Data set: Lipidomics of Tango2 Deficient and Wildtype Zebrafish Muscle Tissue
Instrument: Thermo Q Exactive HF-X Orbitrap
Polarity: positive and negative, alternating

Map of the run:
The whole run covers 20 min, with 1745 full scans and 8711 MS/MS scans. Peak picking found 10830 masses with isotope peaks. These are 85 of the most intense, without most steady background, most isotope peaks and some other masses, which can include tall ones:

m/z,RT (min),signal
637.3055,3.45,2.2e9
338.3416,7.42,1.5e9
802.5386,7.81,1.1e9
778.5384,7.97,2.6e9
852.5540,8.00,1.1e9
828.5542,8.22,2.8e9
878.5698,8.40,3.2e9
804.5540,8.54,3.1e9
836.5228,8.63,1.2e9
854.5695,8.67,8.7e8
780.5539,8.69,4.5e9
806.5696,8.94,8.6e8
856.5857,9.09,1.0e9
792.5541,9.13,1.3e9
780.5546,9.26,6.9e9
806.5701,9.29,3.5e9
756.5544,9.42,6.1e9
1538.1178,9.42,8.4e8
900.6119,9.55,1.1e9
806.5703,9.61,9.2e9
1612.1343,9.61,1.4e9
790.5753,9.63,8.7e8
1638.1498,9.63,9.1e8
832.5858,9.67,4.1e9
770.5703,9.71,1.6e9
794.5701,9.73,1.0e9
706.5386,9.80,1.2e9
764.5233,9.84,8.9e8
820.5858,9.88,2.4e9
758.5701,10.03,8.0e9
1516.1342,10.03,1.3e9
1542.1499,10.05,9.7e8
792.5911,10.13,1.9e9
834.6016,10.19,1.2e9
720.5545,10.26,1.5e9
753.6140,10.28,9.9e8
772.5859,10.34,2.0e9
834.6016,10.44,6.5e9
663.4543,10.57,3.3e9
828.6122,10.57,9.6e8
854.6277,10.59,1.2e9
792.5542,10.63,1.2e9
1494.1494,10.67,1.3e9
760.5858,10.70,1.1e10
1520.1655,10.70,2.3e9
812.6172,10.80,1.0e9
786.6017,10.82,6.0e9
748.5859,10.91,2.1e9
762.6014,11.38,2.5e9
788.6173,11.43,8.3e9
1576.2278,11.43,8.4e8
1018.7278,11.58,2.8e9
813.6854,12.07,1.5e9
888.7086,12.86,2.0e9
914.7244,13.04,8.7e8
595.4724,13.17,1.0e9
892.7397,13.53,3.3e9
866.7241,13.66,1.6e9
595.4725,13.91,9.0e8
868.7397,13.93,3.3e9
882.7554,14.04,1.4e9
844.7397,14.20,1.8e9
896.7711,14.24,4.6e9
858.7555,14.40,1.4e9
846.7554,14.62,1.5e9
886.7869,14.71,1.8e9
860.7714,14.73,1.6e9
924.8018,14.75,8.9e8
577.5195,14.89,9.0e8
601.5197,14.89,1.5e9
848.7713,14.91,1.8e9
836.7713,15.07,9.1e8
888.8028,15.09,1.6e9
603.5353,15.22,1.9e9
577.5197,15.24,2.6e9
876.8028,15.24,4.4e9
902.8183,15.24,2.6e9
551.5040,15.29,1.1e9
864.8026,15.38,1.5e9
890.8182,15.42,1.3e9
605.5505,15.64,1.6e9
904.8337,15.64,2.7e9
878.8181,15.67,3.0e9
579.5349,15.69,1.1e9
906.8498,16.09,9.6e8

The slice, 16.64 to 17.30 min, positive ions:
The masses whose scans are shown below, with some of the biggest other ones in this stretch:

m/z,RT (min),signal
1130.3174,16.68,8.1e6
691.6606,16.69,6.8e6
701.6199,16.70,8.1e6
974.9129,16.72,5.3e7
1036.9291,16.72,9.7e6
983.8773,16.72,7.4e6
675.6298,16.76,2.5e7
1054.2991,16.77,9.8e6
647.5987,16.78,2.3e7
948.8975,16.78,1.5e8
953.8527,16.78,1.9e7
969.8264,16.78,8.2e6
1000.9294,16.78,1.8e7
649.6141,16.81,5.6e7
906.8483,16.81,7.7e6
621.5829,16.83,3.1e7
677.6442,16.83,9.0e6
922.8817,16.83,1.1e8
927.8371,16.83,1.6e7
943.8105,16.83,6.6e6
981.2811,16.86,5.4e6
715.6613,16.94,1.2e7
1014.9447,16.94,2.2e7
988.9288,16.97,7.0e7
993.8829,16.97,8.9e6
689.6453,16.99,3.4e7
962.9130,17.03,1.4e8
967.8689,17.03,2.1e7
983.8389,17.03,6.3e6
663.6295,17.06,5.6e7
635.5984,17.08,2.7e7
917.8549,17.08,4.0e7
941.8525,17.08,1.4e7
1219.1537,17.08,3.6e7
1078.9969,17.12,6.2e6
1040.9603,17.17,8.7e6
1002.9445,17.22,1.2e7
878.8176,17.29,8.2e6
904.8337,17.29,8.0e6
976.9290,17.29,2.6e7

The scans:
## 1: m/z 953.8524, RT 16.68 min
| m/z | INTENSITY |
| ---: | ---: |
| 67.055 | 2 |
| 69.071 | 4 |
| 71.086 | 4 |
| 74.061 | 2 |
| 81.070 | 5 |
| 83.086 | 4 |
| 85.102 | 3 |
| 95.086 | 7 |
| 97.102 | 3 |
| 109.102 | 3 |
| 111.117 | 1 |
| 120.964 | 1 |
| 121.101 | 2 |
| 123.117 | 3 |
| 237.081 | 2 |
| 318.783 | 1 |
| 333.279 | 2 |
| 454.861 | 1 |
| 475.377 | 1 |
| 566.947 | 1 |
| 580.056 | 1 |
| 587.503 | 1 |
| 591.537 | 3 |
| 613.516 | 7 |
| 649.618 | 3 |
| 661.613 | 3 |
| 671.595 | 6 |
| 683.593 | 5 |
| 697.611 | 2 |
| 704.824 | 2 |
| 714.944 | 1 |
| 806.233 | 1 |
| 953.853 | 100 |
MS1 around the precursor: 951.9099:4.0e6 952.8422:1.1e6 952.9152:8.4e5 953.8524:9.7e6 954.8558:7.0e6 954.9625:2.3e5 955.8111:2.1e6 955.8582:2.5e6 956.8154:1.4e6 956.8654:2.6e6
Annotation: Best ion formula, uncertain: C60H114NaO6+. This scan alone may not settle the call. (p = 0.70).
Fragment ions: 67.055 C5H7+ | 69.071 C5H9+ | 71.086 C5H11+ | 81.070 C6H9+ | 83.086 C6H11+ | 85.102 C6H13+ | 95.086 C7H11+ | 97.102 C7H13+ | 109.102 C8H13+ | 111.117 C8H15+ | 121.101 C9H13+ | 123.117 C9H15+ | 333.279 C22H37O2+ | 475.377 C28H52NaO4+ | 587.503 C36H68NaO4+ | 649.618 C42H81O4+ | 661.613 C41H82NaO4+ | 953.853 precursor

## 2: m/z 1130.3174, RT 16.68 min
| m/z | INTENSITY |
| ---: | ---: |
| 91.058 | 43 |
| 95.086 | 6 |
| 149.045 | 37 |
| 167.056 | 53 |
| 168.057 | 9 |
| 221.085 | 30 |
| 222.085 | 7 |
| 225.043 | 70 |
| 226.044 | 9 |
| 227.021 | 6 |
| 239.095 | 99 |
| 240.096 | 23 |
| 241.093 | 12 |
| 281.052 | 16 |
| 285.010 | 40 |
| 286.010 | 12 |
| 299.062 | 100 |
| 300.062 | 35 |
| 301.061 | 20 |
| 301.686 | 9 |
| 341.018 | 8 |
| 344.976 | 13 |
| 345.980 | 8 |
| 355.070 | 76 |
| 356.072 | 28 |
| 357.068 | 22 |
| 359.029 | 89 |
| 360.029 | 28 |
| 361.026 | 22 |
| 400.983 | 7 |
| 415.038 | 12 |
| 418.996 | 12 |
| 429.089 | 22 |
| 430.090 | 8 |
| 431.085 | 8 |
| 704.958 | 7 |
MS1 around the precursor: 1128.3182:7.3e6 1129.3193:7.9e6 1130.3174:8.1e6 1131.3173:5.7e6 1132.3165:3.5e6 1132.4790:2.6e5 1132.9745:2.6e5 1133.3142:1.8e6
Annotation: Low-mass fragments fit 149.045 C5H9O5+, 95.086 C7H11+. Formula: undetermined. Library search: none.

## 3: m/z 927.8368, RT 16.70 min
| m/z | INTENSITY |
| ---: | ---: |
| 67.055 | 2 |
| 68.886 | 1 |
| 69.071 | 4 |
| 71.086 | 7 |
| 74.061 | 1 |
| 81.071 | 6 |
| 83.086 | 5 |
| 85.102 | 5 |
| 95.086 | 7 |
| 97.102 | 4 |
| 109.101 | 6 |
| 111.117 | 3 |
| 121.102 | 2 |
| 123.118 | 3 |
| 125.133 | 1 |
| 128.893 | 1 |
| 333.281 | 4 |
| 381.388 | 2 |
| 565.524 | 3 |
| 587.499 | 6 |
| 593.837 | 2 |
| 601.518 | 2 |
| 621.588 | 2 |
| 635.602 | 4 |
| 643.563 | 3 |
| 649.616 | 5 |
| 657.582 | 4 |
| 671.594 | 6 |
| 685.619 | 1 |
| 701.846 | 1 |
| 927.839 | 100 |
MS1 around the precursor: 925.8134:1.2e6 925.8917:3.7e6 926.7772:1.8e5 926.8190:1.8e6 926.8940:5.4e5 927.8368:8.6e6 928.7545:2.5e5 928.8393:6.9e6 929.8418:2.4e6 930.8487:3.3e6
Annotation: Best ion formula, uncertain: C58H112NaO6+.
Fragment ions: 67.055 C5H7+ | 69.071 C5H9+ | 71.086 C5H11+ | 81.071 C6H9+ | 83.086 C6H11+ | 85.102 C6H13+ | 95.086 C7H11+ | 97.102 C7H13+ | 109.101 C8H13+ | 111.117 C8H15+ | 121.102 C9H13+ | 123.118 C9H15+ | 125.133 C9H17+ | 601.518 C37H70NaO4+ | 649.616 C42H81O4+ | 657.582 C41H78NaO4+ | 927.839 precursor

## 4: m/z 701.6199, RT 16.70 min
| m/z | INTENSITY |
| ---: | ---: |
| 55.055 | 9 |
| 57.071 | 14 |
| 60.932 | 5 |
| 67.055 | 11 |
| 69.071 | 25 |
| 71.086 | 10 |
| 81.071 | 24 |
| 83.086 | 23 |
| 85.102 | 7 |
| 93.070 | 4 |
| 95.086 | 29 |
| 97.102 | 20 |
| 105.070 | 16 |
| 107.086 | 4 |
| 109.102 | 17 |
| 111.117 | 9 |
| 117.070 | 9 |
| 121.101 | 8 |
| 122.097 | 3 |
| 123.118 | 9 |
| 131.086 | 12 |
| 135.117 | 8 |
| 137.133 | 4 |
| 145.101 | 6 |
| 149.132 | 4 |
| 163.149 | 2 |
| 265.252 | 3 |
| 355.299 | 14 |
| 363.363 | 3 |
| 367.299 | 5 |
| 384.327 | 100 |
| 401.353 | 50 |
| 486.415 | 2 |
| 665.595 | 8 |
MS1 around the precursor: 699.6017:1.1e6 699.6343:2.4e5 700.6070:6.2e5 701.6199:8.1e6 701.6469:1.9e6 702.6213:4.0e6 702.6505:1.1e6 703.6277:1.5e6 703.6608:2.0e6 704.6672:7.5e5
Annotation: Ranked ion formulas (unconfirmed): C44H81N2O4+ 0.70. Under C44H81N2O4+: assigned product ions: 401.353 C26H45N2O+, 384.327 C26H42NO+, 145.101 C11H13+, 135.117 C10H15+, 131.086 C10H11+, 123.118 C9H15+, 121.101 C9H13+, 117.070 C9H9+, 111.117 C8H15+, 109.102 C8H13+, 107.086 C8H11+, 105.070 C8H9+, 97.102 C7H13+, 95.086 C7H11+, 93.070 C7H9+, 85.102 C6H13+, 83.086 C6H11+, 81.071 C6H9+, 71.086 C5H11+, 69.071 C5H9+, 67.055 C5H7+, 57.071 C4H9+, 55.055 C4H7+. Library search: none.

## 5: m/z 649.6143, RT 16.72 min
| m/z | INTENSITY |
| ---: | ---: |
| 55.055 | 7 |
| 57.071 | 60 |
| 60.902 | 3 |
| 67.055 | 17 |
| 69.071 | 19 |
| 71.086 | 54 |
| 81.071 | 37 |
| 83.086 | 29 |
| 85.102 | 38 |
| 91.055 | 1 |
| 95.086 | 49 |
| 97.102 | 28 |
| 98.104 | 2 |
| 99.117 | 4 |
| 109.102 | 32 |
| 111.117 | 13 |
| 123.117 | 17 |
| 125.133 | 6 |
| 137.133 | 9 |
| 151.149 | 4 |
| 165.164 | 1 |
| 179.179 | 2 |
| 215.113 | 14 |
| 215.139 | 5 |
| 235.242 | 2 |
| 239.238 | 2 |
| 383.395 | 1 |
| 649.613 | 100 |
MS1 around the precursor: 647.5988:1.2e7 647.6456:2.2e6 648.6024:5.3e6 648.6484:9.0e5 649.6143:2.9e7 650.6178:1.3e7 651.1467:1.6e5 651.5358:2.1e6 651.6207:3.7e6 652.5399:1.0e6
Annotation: Best ion formula, uncertain: C42H81O4+.
Fragment ions: 55.055 C4H7+ | 57.071 C4H9+ | 67.055 C5H7+ | 69.071 C5H9+ | 71.086 C5H11+ | 81.071 C6H9+ | 83.086 C6H11+ | 85.102 C6H13+ | 95.086 C7H11+ | 97.102 C7H13+ | 99.117 C7H15+ | 109.102 C8H13+ | 111.117 C8H15+ | 123.117 C9H15+ | 125.133 C9H17+ | 137.133 C10H17+ | 151.149 C11H19+ | 649.613 precursor

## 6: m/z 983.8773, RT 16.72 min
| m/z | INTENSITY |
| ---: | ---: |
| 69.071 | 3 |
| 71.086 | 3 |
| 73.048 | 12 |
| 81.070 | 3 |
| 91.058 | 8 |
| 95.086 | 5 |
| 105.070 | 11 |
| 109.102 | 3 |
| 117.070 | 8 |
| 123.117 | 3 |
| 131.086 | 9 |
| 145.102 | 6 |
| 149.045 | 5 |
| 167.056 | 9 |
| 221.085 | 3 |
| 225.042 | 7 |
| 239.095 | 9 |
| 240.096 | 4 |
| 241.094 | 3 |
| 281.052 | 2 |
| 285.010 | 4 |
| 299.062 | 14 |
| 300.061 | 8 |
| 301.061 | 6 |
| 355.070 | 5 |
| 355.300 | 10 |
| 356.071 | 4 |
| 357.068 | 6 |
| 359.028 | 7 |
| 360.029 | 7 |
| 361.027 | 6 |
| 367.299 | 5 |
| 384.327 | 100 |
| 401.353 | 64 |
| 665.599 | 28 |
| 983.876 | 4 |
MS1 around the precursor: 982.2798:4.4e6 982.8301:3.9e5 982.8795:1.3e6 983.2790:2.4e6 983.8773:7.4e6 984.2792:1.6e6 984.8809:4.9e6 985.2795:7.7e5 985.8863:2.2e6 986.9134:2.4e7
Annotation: Low-mass fragments fit 145.102 C11H13+, 131.086 C10H11+, 117.070 C9H9+, 105.070 C8H9+. Formula: undetermined. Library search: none.

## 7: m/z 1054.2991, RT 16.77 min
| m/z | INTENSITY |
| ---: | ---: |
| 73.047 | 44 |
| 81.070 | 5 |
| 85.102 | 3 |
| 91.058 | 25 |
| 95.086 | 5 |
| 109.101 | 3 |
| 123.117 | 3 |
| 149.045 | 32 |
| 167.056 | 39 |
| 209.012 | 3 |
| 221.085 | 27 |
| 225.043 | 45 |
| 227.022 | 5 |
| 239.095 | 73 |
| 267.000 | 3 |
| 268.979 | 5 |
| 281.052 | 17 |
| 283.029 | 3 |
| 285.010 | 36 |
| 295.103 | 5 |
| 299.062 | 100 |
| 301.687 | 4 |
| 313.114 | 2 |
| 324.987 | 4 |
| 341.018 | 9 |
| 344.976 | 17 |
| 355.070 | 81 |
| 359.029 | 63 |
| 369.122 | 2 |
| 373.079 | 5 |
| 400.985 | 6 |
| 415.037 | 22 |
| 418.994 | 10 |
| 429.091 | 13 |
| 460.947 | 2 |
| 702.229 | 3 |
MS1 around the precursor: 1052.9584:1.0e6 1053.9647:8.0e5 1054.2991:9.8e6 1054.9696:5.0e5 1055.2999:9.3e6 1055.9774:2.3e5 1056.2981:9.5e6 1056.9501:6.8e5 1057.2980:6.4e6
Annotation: Low-mass fragments fit 149.045 C5H9O5+, 95.086 C7H11+. Formula: undetermined. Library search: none.

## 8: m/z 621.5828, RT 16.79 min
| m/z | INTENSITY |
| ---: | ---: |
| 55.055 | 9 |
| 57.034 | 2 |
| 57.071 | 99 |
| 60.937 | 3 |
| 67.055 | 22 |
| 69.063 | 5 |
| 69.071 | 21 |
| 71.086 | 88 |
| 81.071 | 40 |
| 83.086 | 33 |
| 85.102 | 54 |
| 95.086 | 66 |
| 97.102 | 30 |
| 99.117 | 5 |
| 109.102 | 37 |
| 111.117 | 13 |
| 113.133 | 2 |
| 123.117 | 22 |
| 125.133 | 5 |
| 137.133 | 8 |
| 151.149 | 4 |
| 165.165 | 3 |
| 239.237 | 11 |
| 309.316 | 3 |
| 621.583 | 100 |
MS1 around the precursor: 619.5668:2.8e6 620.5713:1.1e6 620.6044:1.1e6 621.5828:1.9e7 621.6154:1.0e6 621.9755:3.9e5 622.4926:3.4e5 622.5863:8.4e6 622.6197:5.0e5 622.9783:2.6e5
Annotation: Best ion formula, uncertain: C40H77O4+.
Fragment ions: 55.055 C4H7+ | 57.071 C4H9+ | 67.055 C5H7+ | 69.071 C5H9+ | 71.086 C5H11+ | 81.071 C6H9+ | 83.086 C6H11+ | 85.102 C6H13+ | 95.086 C7H11+ | 97.102 C7H13+ | 99.117 C7H15+ | 109.102 C8H13+ | 111.117 C8H15+ | 123.117 C9H15+ | 125.133 C9H17+ | 137.133 C10H17+ | 151.149 C11H19+ | 239.237 C16H31O+ | 621.583 precursor

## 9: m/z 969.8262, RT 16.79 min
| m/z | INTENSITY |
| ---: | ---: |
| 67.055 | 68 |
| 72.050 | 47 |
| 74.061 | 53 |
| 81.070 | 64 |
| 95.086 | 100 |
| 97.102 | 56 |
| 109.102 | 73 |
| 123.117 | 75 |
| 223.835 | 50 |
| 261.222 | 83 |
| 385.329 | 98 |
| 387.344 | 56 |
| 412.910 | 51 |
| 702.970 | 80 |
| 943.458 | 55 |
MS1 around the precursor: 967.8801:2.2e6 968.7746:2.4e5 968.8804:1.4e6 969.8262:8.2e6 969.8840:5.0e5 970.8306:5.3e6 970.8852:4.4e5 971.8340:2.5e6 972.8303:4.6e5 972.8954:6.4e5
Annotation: Appears at about the same time as scan 1, and the two masses fit one molecule, C60H114O6, as [M+Na]+ there and [M+K]+ here. So this ion is probably C60H114KO6+.
Fragment ions: 67.055 C5H7+ | 81.070 C6H9+ | 95.086 C7H11+ | 97.102 C7H13+ | 109.102 C8H13+ | 123.117 C9H15+ | 261.222 C18H29O+

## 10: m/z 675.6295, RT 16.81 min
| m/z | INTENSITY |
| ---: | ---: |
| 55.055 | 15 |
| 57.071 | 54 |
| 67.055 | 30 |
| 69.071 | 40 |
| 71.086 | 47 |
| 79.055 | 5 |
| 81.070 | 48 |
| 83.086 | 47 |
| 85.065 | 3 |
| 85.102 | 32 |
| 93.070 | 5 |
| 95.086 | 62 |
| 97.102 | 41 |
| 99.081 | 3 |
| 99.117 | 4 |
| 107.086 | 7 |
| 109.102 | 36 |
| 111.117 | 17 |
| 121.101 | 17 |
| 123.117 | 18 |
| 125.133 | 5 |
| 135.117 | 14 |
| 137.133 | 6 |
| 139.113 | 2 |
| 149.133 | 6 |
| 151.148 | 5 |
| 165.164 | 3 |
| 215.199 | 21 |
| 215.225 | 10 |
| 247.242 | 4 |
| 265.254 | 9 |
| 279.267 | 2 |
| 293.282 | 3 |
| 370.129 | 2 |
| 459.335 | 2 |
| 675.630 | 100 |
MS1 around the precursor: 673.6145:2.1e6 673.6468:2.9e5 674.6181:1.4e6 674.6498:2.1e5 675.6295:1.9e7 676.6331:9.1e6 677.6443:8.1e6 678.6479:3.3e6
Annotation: Composition C44H83O4+; not identified further. (p = 0.92).
Fragment ions: 55.055 C4H7+ | 57.071 C4H9+ | 67.055 C5H7+ | 69.071 C5H9+ | 71.086 C5H11+ | 79.055 C6H7+ | 81.070 C6H9+ | 83.086 C6H11+ | 85.065 C5H9O+ | 85.102 C6H13+ | 93.070 C7H9+ | 95.086 C7H11+ | 97.102 C7H13+ | 99.081 C6H11O+ | 99.117 C7H15+ | 107.086 C8H11+ | 109.102 C8H13+ | 111.117 C8H15+ | 121.101 C9H13+ | 123.117 C9H15+ | 125.133 C9H17+ | 135.117 C10H15+ | 137.133 C10H17+ | 149.133 C11H17+ | 151.148 C11H19+ | 165.164 C12H21+ | 247.242 C18H31+ | 265.254 C18H33O+ | 675.630 precursor

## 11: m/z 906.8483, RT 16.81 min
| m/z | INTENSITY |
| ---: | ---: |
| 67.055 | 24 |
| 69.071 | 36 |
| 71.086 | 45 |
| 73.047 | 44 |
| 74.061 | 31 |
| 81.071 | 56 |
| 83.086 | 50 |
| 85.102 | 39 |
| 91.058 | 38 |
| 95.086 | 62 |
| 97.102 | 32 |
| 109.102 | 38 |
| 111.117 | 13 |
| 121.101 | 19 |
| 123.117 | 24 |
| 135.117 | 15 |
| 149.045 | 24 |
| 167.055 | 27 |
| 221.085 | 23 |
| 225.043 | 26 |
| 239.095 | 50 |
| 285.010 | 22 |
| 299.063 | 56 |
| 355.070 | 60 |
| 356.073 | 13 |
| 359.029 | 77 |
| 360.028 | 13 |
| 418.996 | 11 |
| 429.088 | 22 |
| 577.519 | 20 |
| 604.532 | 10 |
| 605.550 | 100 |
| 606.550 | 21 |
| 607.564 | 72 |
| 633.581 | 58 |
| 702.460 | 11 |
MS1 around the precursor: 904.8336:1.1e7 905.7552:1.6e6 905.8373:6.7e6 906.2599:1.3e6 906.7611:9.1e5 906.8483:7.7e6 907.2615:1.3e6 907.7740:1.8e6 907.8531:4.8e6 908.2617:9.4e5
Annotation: Composition C57H112NO6+; not identified further.

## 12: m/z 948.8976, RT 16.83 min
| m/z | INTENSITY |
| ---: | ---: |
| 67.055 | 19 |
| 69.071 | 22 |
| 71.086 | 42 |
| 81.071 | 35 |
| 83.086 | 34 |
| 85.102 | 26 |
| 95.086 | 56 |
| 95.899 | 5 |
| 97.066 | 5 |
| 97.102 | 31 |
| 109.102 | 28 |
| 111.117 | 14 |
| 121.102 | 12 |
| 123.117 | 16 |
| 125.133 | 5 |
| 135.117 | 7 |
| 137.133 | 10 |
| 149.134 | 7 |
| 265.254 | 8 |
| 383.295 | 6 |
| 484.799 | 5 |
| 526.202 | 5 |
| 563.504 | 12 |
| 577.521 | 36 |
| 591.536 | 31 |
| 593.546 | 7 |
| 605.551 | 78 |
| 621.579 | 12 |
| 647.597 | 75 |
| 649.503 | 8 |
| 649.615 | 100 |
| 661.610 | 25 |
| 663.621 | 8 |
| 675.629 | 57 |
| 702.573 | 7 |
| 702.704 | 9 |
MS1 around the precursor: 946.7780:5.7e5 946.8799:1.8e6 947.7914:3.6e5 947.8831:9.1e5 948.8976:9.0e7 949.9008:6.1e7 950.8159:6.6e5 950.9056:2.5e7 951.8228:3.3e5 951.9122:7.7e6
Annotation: Appears at about the same time as scan 1, and the two masses fit one molecule, C60H114O6, as [M+Na]+ there and [M+NH4]+ here. triacylglycerol; TG 57:1; C60H114O6; [M+NH4]+.
Fragment ions: 67.055 C5H7+ | 69.071 C5H9+ | 71.086 C5H11+ | 81.071 C6H9+ | 83.086 C6H11+ | 85.102 C6H13+ | 95.086 C7H11+ | 97.066 C6H9O+ | 97.102 C7H13+ | 109.102 C8H13+ | 111.117 C8H15+ | 121.102 C9H13+ | 123.117 C9H15+ | 125.133 C9H17+ | 135.117 C10H15+ | 137.133 C10H17+ | 149.134 C11H17+ | 265.254 C18H33O+ | 383.295 C26H39O2+ | 577.521 C37H69O4+ | 591.536 C38H71O4+ | 605.551 C39H73O4+ | 649.615 C42H81O4+ | 675.629 C44H83O4+

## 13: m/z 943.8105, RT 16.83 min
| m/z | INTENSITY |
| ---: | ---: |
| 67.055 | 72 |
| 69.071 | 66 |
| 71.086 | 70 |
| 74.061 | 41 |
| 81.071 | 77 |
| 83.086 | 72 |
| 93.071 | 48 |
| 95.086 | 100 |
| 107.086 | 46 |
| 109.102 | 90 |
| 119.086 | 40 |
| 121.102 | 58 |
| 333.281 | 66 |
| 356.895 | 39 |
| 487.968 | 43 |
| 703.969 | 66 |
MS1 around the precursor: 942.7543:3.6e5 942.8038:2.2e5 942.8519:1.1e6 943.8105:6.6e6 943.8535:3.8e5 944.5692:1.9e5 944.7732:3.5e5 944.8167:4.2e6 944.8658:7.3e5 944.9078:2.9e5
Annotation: Elutes with scan 3, and together they fit one molecule, C58H112O6, as [M+Na]+ there and [M+K]+ here. The ion is then C58H112KO6+.
Fragment ions: 67.055 C5H7+ | 69.071 C5H9+ | 71.086 C5H11+ | 81.071 C6H9+ | 83.086 C6H11+ | 93.071 C7H9+ | 95.086 C7H11+ | 107.086 C8H11+ | 109.102 C8H13+ | 119.086 C9H11+ | 121.102 C9H13+ | 333.281 C22H37O2+

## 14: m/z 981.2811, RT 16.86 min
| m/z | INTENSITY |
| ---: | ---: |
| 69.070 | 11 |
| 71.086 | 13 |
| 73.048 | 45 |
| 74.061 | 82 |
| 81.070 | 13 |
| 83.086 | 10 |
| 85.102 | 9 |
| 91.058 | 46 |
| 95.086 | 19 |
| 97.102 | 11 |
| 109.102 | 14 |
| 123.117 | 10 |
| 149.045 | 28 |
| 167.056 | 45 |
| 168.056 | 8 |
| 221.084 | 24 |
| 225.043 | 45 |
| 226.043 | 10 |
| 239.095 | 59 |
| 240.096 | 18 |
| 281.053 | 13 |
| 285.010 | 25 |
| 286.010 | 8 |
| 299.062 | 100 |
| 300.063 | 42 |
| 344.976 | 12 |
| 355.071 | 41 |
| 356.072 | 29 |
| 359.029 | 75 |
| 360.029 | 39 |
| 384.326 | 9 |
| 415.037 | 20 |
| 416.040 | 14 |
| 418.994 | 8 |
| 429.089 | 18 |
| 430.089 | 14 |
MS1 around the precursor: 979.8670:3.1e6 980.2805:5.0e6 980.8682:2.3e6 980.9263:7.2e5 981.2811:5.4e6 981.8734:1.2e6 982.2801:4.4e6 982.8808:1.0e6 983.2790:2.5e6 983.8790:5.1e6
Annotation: Low-mass fragments fit 168.056 C10H6N3+, 123.117 C9H15+, 109.102 C8H13+, 97.102 C7H13+, 95.086 C7H11+, 85.102 C6H13+, 83.086 C6H11+, 81.070 C6H9+, 74.061 C3H8NO+, 71.086 C5H11+, 69.070 C5H9+. Formula: undetermined. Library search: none.

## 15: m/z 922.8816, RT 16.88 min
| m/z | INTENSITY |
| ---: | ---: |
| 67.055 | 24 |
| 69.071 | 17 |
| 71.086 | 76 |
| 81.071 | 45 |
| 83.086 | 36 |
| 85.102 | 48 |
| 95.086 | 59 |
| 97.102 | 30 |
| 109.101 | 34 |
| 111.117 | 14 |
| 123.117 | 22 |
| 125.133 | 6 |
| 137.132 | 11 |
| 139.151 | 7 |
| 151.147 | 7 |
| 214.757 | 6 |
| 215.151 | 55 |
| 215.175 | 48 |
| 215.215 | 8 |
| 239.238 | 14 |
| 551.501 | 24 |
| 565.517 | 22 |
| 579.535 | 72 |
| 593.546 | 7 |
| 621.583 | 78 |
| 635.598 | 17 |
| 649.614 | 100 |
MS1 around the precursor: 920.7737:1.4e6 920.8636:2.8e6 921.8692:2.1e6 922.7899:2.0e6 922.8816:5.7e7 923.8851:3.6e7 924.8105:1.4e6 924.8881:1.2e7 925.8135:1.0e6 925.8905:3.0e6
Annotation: Elutes with scan 3, and together they fit one molecule, C58H112O6, as [M+Na]+ there and [M+NH4]+ here. Level 3: TG 55:0 | C58H112O6 | [M+NH4]+. Sum composition; the individual chains are not resolved.
Fragment ions: 67.055 C5H7+ | 69.071 C5H9+ | 71.086 C5H11+ | 81.071 C6H9+ | 83.086 C6H11+ | 85.102 C6H13+ | 95.086 C7H11+ | 97.102 C7H13+ | 109.101 C8H13+ | 111.117 C8H15+ | 123.117 C9H15+ | 125.133 C9H17+ | 137.132 C10H17+ | 239.238 C16H31O+ | 621.583 C40H77O4+ | 635.598 C41H79O4+ | 649.614 C42H81O4+

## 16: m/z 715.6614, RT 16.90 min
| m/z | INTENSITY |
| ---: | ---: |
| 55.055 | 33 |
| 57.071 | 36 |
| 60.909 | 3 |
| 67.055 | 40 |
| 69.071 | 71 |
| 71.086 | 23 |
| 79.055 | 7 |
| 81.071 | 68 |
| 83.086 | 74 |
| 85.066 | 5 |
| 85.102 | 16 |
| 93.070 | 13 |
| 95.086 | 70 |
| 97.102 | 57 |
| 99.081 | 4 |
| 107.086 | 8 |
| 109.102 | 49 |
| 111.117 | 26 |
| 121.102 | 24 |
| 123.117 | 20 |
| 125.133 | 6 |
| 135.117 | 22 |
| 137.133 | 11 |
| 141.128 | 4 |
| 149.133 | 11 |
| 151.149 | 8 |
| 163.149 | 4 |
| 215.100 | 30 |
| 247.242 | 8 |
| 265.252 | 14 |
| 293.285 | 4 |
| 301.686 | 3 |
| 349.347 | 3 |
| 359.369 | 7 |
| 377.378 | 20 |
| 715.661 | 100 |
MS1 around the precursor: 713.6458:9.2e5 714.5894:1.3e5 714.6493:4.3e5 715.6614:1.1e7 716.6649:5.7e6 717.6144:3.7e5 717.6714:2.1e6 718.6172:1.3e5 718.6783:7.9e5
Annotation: Likely formula C47H88O5 ([M+H-H2O]+, ion C47H87O4+). (p = 0.92). Class: Glycerolipids.
Fragment ions: 55.055 C4H7+ | 57.071 C4H9+ | 67.055 C5H7+ | 69.071 C5H9+ | 71.086 C5H11+ | 79.055 C6H7+ | 81.071 C6H9+ | 83.086 C6H11+ | 85.066 C5H9O+ | 85.102 C6H13+ | 93.070 C7H9+ | 95.086 C7H11+ | 97.102 C7H13+ | 99.081 C6H11O+ | 107.086 C8H11+ | 109.102 C8H13+ | 111.117 C8H15+ | 121.102 C9H13+ | 123.117 C9H15+ | 125.133 C9H17+ | 135.117 C10H15+ | 137.133 C10H17+ | 141.128 C9H17O+ | 149.133 C11H17+ | 151.149 C11H19+ | 163.149 C12H19+ | 293.285 C20H37O+ | 349.347 C24H45O+ | 359.369 C26H47+ | 377.378 C26H49O+ | 715.661 precursor

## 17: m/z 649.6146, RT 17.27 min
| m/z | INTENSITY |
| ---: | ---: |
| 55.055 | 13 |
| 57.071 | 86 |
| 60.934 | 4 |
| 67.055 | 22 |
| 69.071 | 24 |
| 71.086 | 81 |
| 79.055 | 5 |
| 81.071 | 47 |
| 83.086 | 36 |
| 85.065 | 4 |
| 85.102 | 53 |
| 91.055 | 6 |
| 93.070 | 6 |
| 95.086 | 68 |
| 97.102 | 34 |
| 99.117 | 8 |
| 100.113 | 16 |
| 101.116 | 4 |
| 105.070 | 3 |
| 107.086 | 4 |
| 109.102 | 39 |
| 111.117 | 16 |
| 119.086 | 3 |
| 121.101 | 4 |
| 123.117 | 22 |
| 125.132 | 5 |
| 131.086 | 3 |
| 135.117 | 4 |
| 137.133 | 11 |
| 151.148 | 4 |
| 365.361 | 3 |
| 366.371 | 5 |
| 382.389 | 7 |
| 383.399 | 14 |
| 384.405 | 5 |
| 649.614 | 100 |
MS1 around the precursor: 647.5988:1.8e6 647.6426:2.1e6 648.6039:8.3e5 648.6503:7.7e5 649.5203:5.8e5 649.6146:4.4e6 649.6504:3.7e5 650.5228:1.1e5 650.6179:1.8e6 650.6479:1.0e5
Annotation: This mass peaks at the same time as that of scan 12, which has this ion among its fragments, so it may be a piece broken off in the ion source. Without that clue: Best ion formula, uncertain: C42H81O4+.
Fragment ions: 55.055 C4H7+ | 57.071 C4H9+ | 67.055 C5H7+ | 69.071 C5H9+ | 71.086 C5H11+ | 79.055 C6H7+ | 81.071 C6H9+ | 83.086 C6H11+ | 85.065 C5H9O+ | 85.102 C6H13+ | 91.055 C7H7+ | 93.070 C7H9+ | 95.086 C7H11+ | 97.102 C7H13+ | 99.117 C7H15+ | 107.086 C8H11+ | 109.102 C8H13+ | 111.117 C8H15+ | 121.101 C9H13+ | 123.117 C9H15+ | 125.132 C9H17+ | 135.117 C10H15+ | 137.133 C10H17+ | 151.148 C11H19+ | 649.614 precursor

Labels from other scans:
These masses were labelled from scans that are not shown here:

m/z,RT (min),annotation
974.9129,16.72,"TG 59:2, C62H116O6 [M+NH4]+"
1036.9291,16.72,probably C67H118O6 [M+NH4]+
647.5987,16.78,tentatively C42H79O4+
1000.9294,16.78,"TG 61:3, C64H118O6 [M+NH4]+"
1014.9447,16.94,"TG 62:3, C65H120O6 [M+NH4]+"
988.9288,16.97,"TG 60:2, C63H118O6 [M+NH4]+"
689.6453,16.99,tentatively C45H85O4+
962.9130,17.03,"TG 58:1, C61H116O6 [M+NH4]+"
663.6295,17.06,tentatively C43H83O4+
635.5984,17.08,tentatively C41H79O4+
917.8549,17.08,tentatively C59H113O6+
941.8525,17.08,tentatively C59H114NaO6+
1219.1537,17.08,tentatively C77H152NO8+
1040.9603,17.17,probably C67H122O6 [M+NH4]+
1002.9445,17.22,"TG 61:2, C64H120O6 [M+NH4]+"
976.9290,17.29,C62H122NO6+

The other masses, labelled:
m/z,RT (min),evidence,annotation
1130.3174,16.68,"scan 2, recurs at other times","no label (perhaps background, or a peak's tail)"
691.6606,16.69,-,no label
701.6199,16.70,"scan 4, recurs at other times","no label (perhaps background, or a peak's tail)"
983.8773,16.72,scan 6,no label
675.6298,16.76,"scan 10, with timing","C44H83O4+, probably an in-source fragment of the molecule that gives 948.8975 (TG 57:1)"
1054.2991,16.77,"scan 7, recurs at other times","no label (perhaps background, or a peak's tail)"
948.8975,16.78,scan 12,"TG 57:1, C60H114O6 [M+NH4]+"
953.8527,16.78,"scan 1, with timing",probably [M+Na]+ of the molecule that gives 948.8975 (TG 57:1)
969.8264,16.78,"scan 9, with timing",probably [M+K]+ of the molecule that gives 948.8975 (TG 57:1)
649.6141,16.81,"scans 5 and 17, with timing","C42H81O4+, probably an in-source fragment of the molecule that gives 948.8975 (TG 57:1)"
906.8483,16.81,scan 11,probably C57H112NO6+
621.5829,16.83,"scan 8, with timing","C40H77O4+, probably an in-source fragment of the molecule that gives 922.8817 (TG 55:0)"
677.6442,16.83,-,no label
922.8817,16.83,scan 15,"TG 55:0, C58H112O6 [M+NH4]+"
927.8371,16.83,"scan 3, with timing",probably [M+Na]+ of the molecule that gives 922.8817 (TG 55:0)
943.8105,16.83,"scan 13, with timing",probably [M+K]+ of the molecule that gives 922.8817 (TG 55:0)
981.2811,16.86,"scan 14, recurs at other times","no label (perhaps background, or a peak's tail)"
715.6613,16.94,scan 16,probably C47H88O5 [M+H-H2O]+
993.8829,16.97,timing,probably [M+Na]+ of the molecule that gives 988.9288 (TG 60:2)
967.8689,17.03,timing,probably [M+Na]+ of the molecule that gives 962.9130 (TG 58:1)
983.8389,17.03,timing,probably [M+K]+ of the molecule that gives 962.9130 (TG 58:1)
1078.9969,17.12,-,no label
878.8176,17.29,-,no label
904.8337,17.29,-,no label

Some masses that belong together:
- At 16.78 min, 5 masses probably come from one molecule, TG 57:1 (C60H114O6): 948.8975 [M+NH4]+, 953.8527 [M+Na]+, 969.8264 [M+K]+, 649.6141 fragment and 675.6298 fragment.
- At 16.83 min, 4 masses probably come from one molecule, TG 55:0 (C58H112O6): 922.8817 [M+NH4]+, 927.8371 [M+Na]+, 943.8105 [M+K]+ and 621.5829 fragment.
- At 16.97 min, 2 masses probably come from one molecule, TG 60:2 (C63H118O6): 988.9288 [M+NH4]+ and 993.8829 [M+Na]+.
- At 17.03 min, 3 masses probably come from one molecule, TG 58:1 (C61H116O6): 962.9130 [M+NH4]+, 967.8689 [M+Na]+ and 983.8389 [M+K]+.